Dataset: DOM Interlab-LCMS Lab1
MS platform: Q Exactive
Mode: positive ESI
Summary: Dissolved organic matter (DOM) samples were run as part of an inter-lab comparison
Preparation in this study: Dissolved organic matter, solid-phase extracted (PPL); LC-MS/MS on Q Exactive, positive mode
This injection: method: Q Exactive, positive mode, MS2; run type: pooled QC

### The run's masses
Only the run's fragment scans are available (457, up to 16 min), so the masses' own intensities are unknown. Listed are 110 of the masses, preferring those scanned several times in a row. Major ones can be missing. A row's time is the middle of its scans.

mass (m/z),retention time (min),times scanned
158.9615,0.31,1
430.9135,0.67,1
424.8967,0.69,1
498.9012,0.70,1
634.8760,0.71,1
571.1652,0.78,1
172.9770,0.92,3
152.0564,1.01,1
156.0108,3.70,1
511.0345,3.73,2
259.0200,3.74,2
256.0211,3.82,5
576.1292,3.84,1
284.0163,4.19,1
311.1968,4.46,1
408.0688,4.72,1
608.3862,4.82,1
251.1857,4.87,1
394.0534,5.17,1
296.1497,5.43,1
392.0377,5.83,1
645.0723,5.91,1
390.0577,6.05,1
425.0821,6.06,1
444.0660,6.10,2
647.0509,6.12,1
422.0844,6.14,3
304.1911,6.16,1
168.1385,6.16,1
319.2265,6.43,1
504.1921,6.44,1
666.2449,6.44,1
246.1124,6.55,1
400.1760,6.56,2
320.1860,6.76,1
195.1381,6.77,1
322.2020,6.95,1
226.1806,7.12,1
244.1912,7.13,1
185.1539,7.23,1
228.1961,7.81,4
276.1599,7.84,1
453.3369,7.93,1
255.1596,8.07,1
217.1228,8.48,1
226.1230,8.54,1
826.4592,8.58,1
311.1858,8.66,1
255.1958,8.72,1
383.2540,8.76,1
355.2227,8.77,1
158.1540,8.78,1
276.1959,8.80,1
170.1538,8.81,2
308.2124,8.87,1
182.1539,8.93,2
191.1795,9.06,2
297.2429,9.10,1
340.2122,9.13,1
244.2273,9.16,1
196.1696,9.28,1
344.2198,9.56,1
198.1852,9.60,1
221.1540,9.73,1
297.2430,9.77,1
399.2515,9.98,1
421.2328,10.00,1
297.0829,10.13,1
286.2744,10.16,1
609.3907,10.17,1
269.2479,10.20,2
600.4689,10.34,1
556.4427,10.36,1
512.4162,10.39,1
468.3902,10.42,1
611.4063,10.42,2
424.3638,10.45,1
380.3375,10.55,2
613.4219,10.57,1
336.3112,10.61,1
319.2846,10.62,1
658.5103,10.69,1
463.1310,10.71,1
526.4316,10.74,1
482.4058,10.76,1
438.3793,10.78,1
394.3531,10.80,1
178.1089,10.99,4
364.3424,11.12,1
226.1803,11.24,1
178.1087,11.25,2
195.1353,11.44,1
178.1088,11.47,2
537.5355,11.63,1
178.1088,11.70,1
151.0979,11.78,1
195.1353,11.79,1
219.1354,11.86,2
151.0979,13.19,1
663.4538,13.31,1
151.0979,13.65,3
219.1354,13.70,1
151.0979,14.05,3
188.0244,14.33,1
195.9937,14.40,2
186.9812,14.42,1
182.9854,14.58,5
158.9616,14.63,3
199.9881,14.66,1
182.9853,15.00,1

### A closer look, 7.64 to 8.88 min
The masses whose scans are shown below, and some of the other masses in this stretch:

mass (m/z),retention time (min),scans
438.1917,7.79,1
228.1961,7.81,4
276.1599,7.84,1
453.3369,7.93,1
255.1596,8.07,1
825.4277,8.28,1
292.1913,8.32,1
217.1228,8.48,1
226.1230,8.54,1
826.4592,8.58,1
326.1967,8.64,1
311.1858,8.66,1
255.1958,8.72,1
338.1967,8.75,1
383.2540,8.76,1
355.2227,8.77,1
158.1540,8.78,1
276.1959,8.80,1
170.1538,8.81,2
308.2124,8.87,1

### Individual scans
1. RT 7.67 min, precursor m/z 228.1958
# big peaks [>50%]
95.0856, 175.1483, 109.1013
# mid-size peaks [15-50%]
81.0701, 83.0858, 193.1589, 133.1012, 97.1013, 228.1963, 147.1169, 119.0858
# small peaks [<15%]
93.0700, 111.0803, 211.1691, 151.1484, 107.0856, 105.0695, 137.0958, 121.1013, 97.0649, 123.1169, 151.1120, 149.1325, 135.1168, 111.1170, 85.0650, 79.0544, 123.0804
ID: Composition C13H26NO2+; not identified further.
Assigned peaks: 228.1963 C13H26NO2+ (precursor) | 211.1691 C13H23O2+ loss of NH3 | 193.1589 C13H21O+ loss of H2O + NH3 | 175.1483 C13H19+ loss of 2 H2O + NH3 | 151.1484 C11H19+ loss of C2H7NO2 | 151.1120 C10H15O+ | 149.1325 C11H17+ | 147.1169 C11H15+ | 135.1168 C10H15+ | 133.1012 C10H13+ | 123.1169 C9H15+ | 123.0804 C8H11O+ | 121.1013 C9H13+ | 119.0858 C9H11+ | 111.1170 C8H15+ | 111.0803 C7H11O+ | 109.1013 C8H13+ | 107.0856 C8H11+ | 105.0695 C8H9+ | 97.1013 C7H13+ | 97.0649 C6H9O+ | 95.0856 C7H11+ | 93.0700 C7H9+ | 85.0650 C5H9O+ | 83.0858 C6H11+ | 81.0701 C6H9+ | 79.0544 C6H7+

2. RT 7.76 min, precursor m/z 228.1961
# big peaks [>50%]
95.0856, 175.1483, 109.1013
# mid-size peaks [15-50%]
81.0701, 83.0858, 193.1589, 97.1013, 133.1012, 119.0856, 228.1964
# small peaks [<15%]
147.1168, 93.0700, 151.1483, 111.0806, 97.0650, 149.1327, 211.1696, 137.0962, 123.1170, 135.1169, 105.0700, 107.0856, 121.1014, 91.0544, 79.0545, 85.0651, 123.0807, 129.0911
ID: Composition C13H26NO2+; not identified further.
Assigned peaks: 228.1964 C13H26NO2+ (precursor) | 211.1696 C13H23O2+ loss of NH3 | 193.1589 C13H21O+ loss of H2O + NH3 | 175.1483 C13H19+ loss of 2 H2O + NH3 | 151.1483 C11H19+ loss of C2H7NO2 | 149.1327 C11H17+ | 147.1168 C11H15+ | 135.1169 C10H15+ | 133.1012 C10H13+ | 129.0911 C7H13O2+ loss of C6H13N | 123.1170 C9H15+ | 123.0807 C8H11O+ | 121.1014 C9H13+ | 119.0856 C9H11+ | 111.0806 C7H11O+ | 109.1013 C8H13+ | 107.0856 C8H11+ | 105.0700 C8H9+ | 97.1013 C7H13+ | 97.0650 C6H9O+ | 95.0856 C7H11+ | 93.0700 C7H9+ | 91.0544 C7H7+ | 85.0651 C5H9O+ | 83.0858 C6H11+ | 81.0701 C6H9+ | 79.0545 C6H7+

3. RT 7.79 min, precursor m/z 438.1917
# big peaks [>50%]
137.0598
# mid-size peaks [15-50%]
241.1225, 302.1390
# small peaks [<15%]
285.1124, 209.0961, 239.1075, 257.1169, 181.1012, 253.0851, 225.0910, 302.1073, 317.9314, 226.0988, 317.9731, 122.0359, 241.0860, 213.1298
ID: Ion formula probably C25H28NO6+.
Assigned peaks: 302.1390 C17H20NO4+ | 285.1124 C17H17O4+ | 241.1225 C16H17O2+ | 239.1075 C16H15O2+ | 209.0961 C15H13O+ | 137.0598 C8H9O2+

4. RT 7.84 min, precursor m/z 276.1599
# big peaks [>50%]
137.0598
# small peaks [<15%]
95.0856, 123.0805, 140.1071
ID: Likely formula C16H21NO3 ([M+H]+, ion C16H22NO3+).
Assigned peaks: 140.1071 C8H14NO+ | 137.0598 C8H9O2+ | 123.0805 C8H11O+ | 95.0856 C7H11+

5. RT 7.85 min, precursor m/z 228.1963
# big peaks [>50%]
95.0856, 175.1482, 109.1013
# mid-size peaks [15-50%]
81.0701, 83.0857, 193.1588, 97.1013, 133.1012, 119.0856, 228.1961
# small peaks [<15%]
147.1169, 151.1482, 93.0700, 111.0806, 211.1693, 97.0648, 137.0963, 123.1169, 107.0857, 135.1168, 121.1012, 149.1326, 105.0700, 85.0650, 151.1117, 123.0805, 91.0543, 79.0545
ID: Composition C13H26NO2+; not identified further. Likely class: Fatty Acyls.
Assigned peaks: 228.1961 C13H26NO2+ (precursor) | 211.1693 C13H23O2+ loss of NH3 | 193.1588 C13H21O+ loss of H2O + NH3 | 175.1482 C13H19+ loss of 2 H2O + NH3 | 151.1482 C11H19+ loss of C2H7NO2 | 151.1117 C10H15O+ | 149.1326 C11H17+ | 147.1169 C11H15+ | 135.1168 C10H15+ | 133.1012 C10H13+ | 123.1169 C9H15+ | 123.0805 C8H11O+ | 121.1012 C9H13+ | 119.0856 C9H11+ | 111.0806 C7H11O+ | 109.1013 C8H13+ | 107.0857 C8H11+ | 105.0700 C8H9+ | 97.1013 C7H13+ | 97.0648 C6H9O+ | 95.0856 C7H11+ | 93.0700 C7H9+ | 91.0543 C7H7+ | 85.0650 C5H9O+ | 83.0857 C6H11+ | 81.0701 C6H9+ | 79.0545 C6H7+

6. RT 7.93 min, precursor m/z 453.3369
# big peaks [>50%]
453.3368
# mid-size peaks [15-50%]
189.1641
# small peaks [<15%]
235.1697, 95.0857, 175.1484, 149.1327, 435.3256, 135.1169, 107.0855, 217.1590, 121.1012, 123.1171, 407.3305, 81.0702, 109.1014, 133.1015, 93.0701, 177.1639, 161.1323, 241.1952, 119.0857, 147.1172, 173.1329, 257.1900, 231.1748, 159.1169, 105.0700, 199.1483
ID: Composition C30H45O3+; not identified further. Likely class: Prenol lipids.
Assigned peaks: 453.3368 C30H45O3+ (precursor) | 435.3256 C30H43O2+ loss of H2O | 407.3305 C29H43O+ loss of CH2O2 | 257.1900 C18H25O+ | 241.1952 C18H25+ | 235.1697 C15H23O2+ | 231.1748 C16H23O+ | 217.1590 C15H21O+ | 199.1483 C15H19+ | 189.1641 C14H21+ | 177.1639 C13H21+ | 175.1484 C13H19+ | 173.1329 C13H17+ | 161.1323 C12H17+ | 159.1169 C12H15+ | 149.1327 C11H17+ | 147.1172 C11H15+ | 135.1169 C10H15+ | 133.1015 C10H13+ | 123.1171 C9H15+ | 121.1012 C9H13+ | 119.0857 C9H11+ | 109.1014 C8H13+ | 107.0855 C8H11+ | 105.0700 C8H9+ | 95.0857 C7H11+ | 93.0701 C7H9+ | 81.0702 C6H9+

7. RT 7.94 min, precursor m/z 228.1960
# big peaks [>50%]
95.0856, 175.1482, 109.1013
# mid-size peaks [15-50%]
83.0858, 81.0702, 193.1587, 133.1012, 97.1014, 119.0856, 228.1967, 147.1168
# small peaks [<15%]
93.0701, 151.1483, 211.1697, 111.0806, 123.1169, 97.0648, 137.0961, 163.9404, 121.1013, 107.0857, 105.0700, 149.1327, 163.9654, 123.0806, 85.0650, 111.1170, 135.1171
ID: Composition C13H26NO2+; not identified further.
Assigned peaks: 228.1967 C13H26NO2+ (precursor) | 211.1697 C13H23O2+ loss of NH3 | 193.1587 C13H21O+ loss of H2O + NH3 | 175.1482 C13H19+ loss of 2 H2O + NH3 | 151.1483 C11H19+ loss of C2H7NO2 | 149.1327 C11H17+ | 147.1168 C11H15+ | 135.1171 C10H15+ | 133.1012 C10H13+ | 123.1169 C9H15+ | 123.0806 C8H11O+ | 121.1013 C9H13+ | 119.0856 C9H11+ | 111.1170 C8H15+ | 111.0806 C7H11O+ | 109.1013 C8H13+ | 107.0857 C8H11+ | 105.0700 C8H9+ | 97.1014 C7H13+ | 97.0648 C6H9O+ | 95.0856 C7H11+ | 93.0701 C7H9+ | 85.0650 C5H9O+ | 83.0858 C6H11+ | 81.0702 C6H9+

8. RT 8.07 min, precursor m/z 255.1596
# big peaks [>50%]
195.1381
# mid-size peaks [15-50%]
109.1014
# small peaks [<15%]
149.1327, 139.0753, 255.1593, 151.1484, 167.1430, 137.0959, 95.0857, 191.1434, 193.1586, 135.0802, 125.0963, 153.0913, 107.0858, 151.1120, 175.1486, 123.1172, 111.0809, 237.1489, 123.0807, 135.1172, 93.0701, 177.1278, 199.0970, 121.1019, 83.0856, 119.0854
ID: Composition C14H23O4+; not identified further.
Assigned peaks: 255.1593 C14H23O4+ (precursor) | 195.1381 C12H19O2+ loss of C2H4O2 | 193.1586 C13H21O+ loss of CH2O3 | 191.1434 C13H19O+ loss of CH2O2 + H2O | 167.1430 C11H19O+ loss of C3H4O3 | 151.1484 C11H19+ | 149.1327 C11H17+ | 139.0753 C8H11O2+ | 137.0959 C9H13O+ | 109.1014 C8H13+ | 95.0857 C7H11+

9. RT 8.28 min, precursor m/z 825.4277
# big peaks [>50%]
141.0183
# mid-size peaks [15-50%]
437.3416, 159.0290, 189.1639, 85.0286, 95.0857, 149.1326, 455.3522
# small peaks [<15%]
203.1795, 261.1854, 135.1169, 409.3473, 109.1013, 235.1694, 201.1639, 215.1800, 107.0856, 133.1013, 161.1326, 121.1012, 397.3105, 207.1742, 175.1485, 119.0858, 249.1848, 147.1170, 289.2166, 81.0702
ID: Likely formula C42H64O16 ([M+H]+, ion C42H65O16+). Likely class: Prenol lipids.
Assigned peaks: 455.3522 C30H47O3+ | 437.3416 C30H45O2+ | 409.3473 C29H45O+ | 397.3105 C27H41O2+ | 289.2166 C19H29O2+ | 261.1854 C17H25O2+ | 249.1848 C16H25O2+ | 235.1694 C15H23O2+ | 215.1800 C16H23+ | 207.1742 C14H23O+ | 203.1795 C15H23+ | 201.1639 C15H21+ | 189.1639 C14H21+ | 175.1485 C13H19+ | 161.1326 C12H17+ | 159.0290 C6H7O5+ | 149.1326 C11H17+ | 147.1170 C11H15+ | 141.0183 C6H5O4+ | 135.1169 C10H15+ | 133.1013 C10H13+ | 121.1012 C9H13+ | 119.0858 C9H11+ | 109.1013 C8H13+ | 107.0856 C8H11+ | 95.0857 C7H11+ | 85.0286 C4H5O2+ | 81.0702 C6H9+

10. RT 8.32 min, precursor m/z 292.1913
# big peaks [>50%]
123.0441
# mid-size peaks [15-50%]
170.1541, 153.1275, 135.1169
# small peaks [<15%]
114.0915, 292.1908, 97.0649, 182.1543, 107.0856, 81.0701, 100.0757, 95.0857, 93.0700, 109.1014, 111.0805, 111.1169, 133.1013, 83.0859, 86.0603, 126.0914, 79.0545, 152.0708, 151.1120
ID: Tentatively N-[(3,4-dihydroxyphenyl)methyl]-8-methylnon-6-enamide, CC(C)C=CCCCCC(=O)NCc1ccc(O)c(O)c1 (C17H25NO3, [M+H]+).
Assigned peaks: 292.1908 C17H26NO3+ (precursor) | 182.1543 C11H20NO+ | 170.1541 C10H20NO+ | 153.1275 C10H17O+ | 135.1169 C10H15+ | 123.0441 C7H7O2+ | 114.0915 C6H12NO+ | 107.0856 C8H11+ | 100.0757 C5H10NO+ | 97.0649 C6H9O+ | 95.0857 C7H11+ | 81.0701 C6H9+
Possible structures for C17H25NO3 [M+H]+ (probability): N-[(3,4-dihydroxyphenyl)methyl]-8-methylnon-6-enamide, CC(C)C=CCCCCC(=O)NCc1ccc(O)c(O)c1, p=0.61 | not listed, p=0.39

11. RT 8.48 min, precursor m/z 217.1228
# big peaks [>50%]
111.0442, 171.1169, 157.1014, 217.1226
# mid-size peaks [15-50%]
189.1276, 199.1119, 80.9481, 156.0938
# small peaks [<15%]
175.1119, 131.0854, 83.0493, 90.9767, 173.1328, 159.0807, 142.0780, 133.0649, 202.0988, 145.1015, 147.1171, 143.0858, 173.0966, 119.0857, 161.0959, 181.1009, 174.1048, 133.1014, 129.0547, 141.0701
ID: Composition C14H17O2+; not identified further.
Assigned peaks: 217.1226 C14H17O2+ (precursor) | 199.1119 C14H15O+ loss of H2O | 189.1276 C13H17O+ loss of CO | 175.1119 C12H15O+ loss of C2H2O | 173.1328 C13H17+ loss of CO2 | 171.1169 C13H15+ loss of CH2O2 | 159.0807 C11H11O+ loss of C3H6O | 157.1014 C12H13+ loss of C2H4O2 | 156.0938 C12H12+• | 133.0649 C9H9O+ loss of C5H8O | 131.0854 C10H11+ loss of C4H6O2 | 111.0442 C6H7O2+ | 83.0493 C5H7O+

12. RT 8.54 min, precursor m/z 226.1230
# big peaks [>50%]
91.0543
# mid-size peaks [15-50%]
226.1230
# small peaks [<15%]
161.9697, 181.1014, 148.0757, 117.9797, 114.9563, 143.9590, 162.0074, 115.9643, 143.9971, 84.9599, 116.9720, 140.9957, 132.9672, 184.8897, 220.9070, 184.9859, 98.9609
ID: Likely formula C15H15NO ([M+H]+, ion C15H16NO+). Likely class: Benzene and substituted derivatives.
Assigned peaks: 226.1230 C15H16NO+ (precursor) | 181.1014 C14H13+ loss of CH3NO | 148.0757 C9H10NO+ loss of C6H6 | 91.0543 C7H7+
Possible structures for C15H15NO [M+H]+ (probability): N-Benzyl-2-phenylacetamide, O=C(Cc1ccccc1)NCc1ccccc1, p=0.24 | N,N-dibenzylformamide, O=CN(Cc1ccccc1)Cc1ccccc1, p=0.06 | not listed, p=0.70

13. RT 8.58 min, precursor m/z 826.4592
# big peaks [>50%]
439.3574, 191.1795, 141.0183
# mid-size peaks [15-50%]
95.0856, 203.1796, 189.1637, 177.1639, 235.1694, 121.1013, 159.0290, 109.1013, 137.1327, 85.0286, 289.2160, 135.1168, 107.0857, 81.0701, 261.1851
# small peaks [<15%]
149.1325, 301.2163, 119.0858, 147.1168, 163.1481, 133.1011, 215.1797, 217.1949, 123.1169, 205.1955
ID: Level 3: related to the [M+NH4]+ ion of Zingibroside R1, CC1(C)CCC2(C(=O)O)CCC3(C)C(=CCC4C5(C)CCC(OC6OC(C(=O)O)C(O)C(O)C6OC6OC(CO)C(O)C(O)C6O)C(C)(C)C5CCC43C)C2C1, with +O -H2 (+13.9793 Da). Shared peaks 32, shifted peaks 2. That gives C42H64O15 ([M+NH4]+). Suggests CH2 oxidized to a carbonyl. The scaffold is a hypothesis.
Assigned peaks: 439.3574 C30H47O2+ | 261.1851 C17H25O2+ | 235.1694 C15H23O2+ | 217.1949 C16H25+ | 215.1797 C16H23+ | 205.1955 C15H25+ | 203.1796 C15H23+ | 191.1795 C14H23+ | 189.1637 C14H21+ | 177.1639 C13H21+ | 163.1481 C12H19+ | 159.0290 C6H7O5+ | 149.1325 C11H17+ | 147.1168 C11H15+ | 141.0183 C6H5O4+ | 137.1327 C10H17+ | 135.1168 C10H15+ | 133.1011 C10H13+ | 123.1169 C9H15+ | 121.1013 C9H13+ | 119.0858 C9H11+ | 109.1013 C8H13+ | 107.0857 C8H11+ | 95.0856 C7H11+ | 85.0286 C4H5O2+ | 81.0701 C6H9+

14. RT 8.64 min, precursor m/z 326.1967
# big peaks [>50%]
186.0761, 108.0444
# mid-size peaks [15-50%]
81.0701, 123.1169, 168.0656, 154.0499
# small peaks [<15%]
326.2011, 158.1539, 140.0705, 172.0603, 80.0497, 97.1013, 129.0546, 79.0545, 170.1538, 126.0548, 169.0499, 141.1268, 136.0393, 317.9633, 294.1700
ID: Composition C17H28NO5+; not identified further.
Assigned peaks: 186.0761 C8H12NO4+ | 168.0656 C8H10NO3+ | 158.1539 C9H20NO+ | 154.0499 C7H8NO3+ | 123.1169 C9H15+ | 108.0444 C6H6NO+ | 81.0701 C6H9+

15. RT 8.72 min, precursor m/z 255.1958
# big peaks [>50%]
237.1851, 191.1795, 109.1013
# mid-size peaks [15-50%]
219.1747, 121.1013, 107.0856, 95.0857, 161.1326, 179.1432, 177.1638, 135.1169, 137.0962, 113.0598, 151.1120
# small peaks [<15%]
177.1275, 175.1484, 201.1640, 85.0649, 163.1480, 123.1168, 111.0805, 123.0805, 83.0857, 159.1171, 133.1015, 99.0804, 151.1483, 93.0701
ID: Composition C15H27O3+; not identified further.
Assigned peaks: 237.1851 C15H25O2+ loss of H2O | 219.1747 C15H23O+ loss of 2 H2O | 201.1640 C15H21+ loss of 3 H2O | 191.1795 C14H23+ loss of CH2O2 + H2O | 179.1432 C12H19O+ loss of C3H8O2 | 177.1638 C13H21+ loss of C2H6O3 | 177.1275 C12H17O+ | 175.1484 C13H19+ | 163.1480 C12H19+ loss of C3H8O3 | 161.1326 C12H17+ | 159.1171 C12H15+ | 151.1483 C11H19+ | 151.1120 C10H15O+ | 137.0962 C9H13O+ | 135.1169 C10H15+ | 133.1015 C10H13+ | 123.1168 C9H15+ | 123.0805 C8H11O+ | 121.1013 C9H13+ | 113.0598 C6H9O2+ | 111.0805 C7H11O+ | 109.1013 C8H13+ | 107.0856 C8H11+ | 99.0804 C6H11O+ | 95.0857 C7H11+ | 93.0701 C7H9+ | 85.0649 C5H9O+ | 83.0857 C6H11+

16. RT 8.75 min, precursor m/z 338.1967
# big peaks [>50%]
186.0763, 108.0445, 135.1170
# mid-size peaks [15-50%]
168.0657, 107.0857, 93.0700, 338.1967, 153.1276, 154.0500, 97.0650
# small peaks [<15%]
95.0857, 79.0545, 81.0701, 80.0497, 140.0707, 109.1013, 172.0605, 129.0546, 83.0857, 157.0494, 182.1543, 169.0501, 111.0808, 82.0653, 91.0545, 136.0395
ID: Composition C18H28NO5+; not identified further.
Assigned peaks: 338.1967 C18H28NO5+ (precursor) | 186.0763 C8H12NO4+ | 168.0657 C8H10NO3+ | 154.0500 C7H8NO3+ | 153.1276 C10H17O+ | 140.0707 C7H10NO2+ | 135.1170 C10H15+ | 108.0445 C6H6NO+ | 107.0857 C8H11+ | 97.0650 C6H9O+ | 95.0857 C7H11+ | 93.0700 C7H9+ | 81.0701 C6H9+ | 80.0497 C5H6N+ | 79.0545 C6H7+

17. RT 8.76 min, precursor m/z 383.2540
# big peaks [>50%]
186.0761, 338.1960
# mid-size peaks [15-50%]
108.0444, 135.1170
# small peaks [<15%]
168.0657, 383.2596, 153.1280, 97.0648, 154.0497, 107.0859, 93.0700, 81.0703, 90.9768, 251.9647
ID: Ion formula probably C20H35N2O5+.
Assigned peaks: 338.1960 C18H28NO5+ loss of C2H7N | 186.0761 C8H12NO4+ | 168.0657 C8H10NO3+ | 154.0497 C7H8NO3+ | 153.1280 C10H17O+ | 135.1170 C10H15+ | 108.0444 C6H6NO+ | 107.0859 C8H11+ | 97.0648 C6H9O+ | 93.0700 C7H9+ | 81.0703 C6H9+

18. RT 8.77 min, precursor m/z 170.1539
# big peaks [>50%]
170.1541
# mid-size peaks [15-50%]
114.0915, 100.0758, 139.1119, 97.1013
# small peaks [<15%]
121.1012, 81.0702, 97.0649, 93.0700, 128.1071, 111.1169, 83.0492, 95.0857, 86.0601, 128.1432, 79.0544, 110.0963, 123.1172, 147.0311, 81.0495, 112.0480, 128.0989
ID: Composition C10H20NO+; not identified further.
Assigned peaks: 170.1541 C10H20NO+ (precursor) | 139.1119 C9H15O+ loss of CH5N | 128.1432 C8H18N+ loss of C2H2O | 128.1071 C7H14NO+ loss of C3H6 | 121.1012 C9H13+ | 114.0915 C6H12NO+ loss of C4H8 | 111.1169 C8H15+ loss of C2H5NO | 100.0758 C5H10NO+ loss of C5H10 | 97.1013 C7H13+ loss of C3H7NO | 97.0649 C6H9O+ loss of C4H11N | 95.0857 C7H11+ loss of C3H9NO | 93.0700 C7H9+ | 86.0601 C4H8NO+ loss of C6H12 | 83.0492 C5H7O+ loss of C5H13N | 81.0702 C6H9+ loss of C4H11NO | 79.0544 C6H7+

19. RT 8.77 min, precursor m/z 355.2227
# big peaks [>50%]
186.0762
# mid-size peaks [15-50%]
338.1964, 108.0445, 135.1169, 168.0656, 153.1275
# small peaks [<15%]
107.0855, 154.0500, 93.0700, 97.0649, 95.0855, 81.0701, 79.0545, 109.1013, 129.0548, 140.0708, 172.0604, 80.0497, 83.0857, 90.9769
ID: Composition C18H31N2O5+; not identified further.
Assigned peaks: 338.1964 C18H28NO5+ loss of NH3 | 186.0762 C8H12NO4+ | 168.0656 C8H10NO3+ | 154.0500 C7H8NO3+ | 153.1275 C10H17O+ | 135.1169 C10H15+ | 108.0445 C6H6NO+ | 107.0855 C8H11+ | 97.0649 C6H9O+ | 95.0855 C7H11+ | 93.0700 C7H9+ | 81.0701 C6H9+ | 79.0545 C6H7+

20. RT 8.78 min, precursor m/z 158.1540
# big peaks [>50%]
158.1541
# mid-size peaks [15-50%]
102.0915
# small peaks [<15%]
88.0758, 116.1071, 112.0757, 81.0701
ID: Likely formula C9H19NO ([M+H]+, ion C9H20NO+).
Assigned peaks: 158.1541 C9H20NO+ (precursor) | 116.1071 C6H14NO+ loss of C3H6 | 102.0915 C5H12NO+ loss of C4H8 | 88.0758 C4H10NO+ loss of C5H10 | 81.0701 C6H9+
Possible structures for C9H19NO [M+H]+ (probability): N,6-dimethylheptanamide, CNC(=O)CCCCC(C)C, p=0.22 | N,5-dimethylheptanamide, CCC(C)CCCC(=O)NC, p=0.06 | 6-methyloctanamide, CCC(C)CCCCC(N)=O, p=0.06 | not listed, p=0.66

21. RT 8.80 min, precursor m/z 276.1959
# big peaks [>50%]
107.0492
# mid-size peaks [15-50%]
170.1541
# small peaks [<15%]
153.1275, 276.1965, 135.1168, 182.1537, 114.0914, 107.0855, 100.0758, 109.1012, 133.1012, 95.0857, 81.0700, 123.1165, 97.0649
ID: Likely formula C17H25NO2 ([M+H]+, ion C17H26NO2+).
Assigned peaks: 276.1965 C17H26NO2+ (precursor) | 182.1537 C11H20NO+ loss of C6H6O | 170.1541 C10H20NO+ | 153.1275 C10H17O+ | 135.1168 C10H15+ | 107.0492 C7H7O+

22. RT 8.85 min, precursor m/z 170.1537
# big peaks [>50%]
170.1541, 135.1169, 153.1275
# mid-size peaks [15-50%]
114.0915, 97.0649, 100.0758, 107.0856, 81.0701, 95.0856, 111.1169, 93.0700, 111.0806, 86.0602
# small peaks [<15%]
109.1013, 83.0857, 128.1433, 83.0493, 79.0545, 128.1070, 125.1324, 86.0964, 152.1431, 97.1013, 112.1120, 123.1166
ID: Composition C10H20NO+; not identified further.
Assigned peaks: 170.1541 C10H20NO+ (precursor) | 153.1275 C10H17O+ loss of NH3 | 135.1169 C10H15+ loss of H2O + NH3 | 128.1433 C8H18N+ loss of C2H2O | 128.1070 C7H14NO+ loss of C3H6 | 114.0915 C6H12NO+ loss of C4H8 | 111.1169 C8H15+ loss of C2H5NO | 111.0806 C7H11O+ loss of C3H9N | 109.1013 C8H13+ loss of C2H7NO | 107.0856 C8H11+ | 100.0758 C5H10NO+ loss of C5H10 | 97.0649 C6H9O+ loss of C4H11N | 95.0856 C7H11+ loss of C3H9NO | 93.0700 C7H9+ | 86.0602 C4H8NO+ loss of C6H12 | 83.0857 C6H11+ loss of C4H9NO | 83.0493 C5H7O+ loss of C5H13N | 81.0701 C6H9+ loss of C4H11NO | 79.0545 C6H7+

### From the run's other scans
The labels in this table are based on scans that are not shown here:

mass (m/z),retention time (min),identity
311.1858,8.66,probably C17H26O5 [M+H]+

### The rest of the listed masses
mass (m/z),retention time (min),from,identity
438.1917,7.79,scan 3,tentatively C25H28NO6+
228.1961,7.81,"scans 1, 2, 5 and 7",C13H26NO2+
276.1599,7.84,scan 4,probably C16H21NO3 [M+H]+
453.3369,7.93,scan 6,C30H45O3+
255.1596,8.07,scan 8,C14H23O4+
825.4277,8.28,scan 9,probably C42H64O16 [M+H]+
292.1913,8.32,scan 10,"tentatively N-[(3,4-dihydroxyphenyl)methyl]-8-methylnon-6-enamide, C17H25NO3 [M+H]+"
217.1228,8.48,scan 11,C14H17O2+
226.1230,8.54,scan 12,probably C15H15NO [M+H]+
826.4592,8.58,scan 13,probably C42H64O15 [M+NH4]+
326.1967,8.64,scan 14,C17H28NO5+
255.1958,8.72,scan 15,C15H27O3+
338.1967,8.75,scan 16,C18H28NO5+
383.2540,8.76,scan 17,tentatively C20H35N2O5+
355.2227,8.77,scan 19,C18H31N2O5+
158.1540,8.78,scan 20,probably C9H19NO [M+H]+
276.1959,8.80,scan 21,probably C17H25NO2 [M+H]+
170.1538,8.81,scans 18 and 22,C10H20NO+
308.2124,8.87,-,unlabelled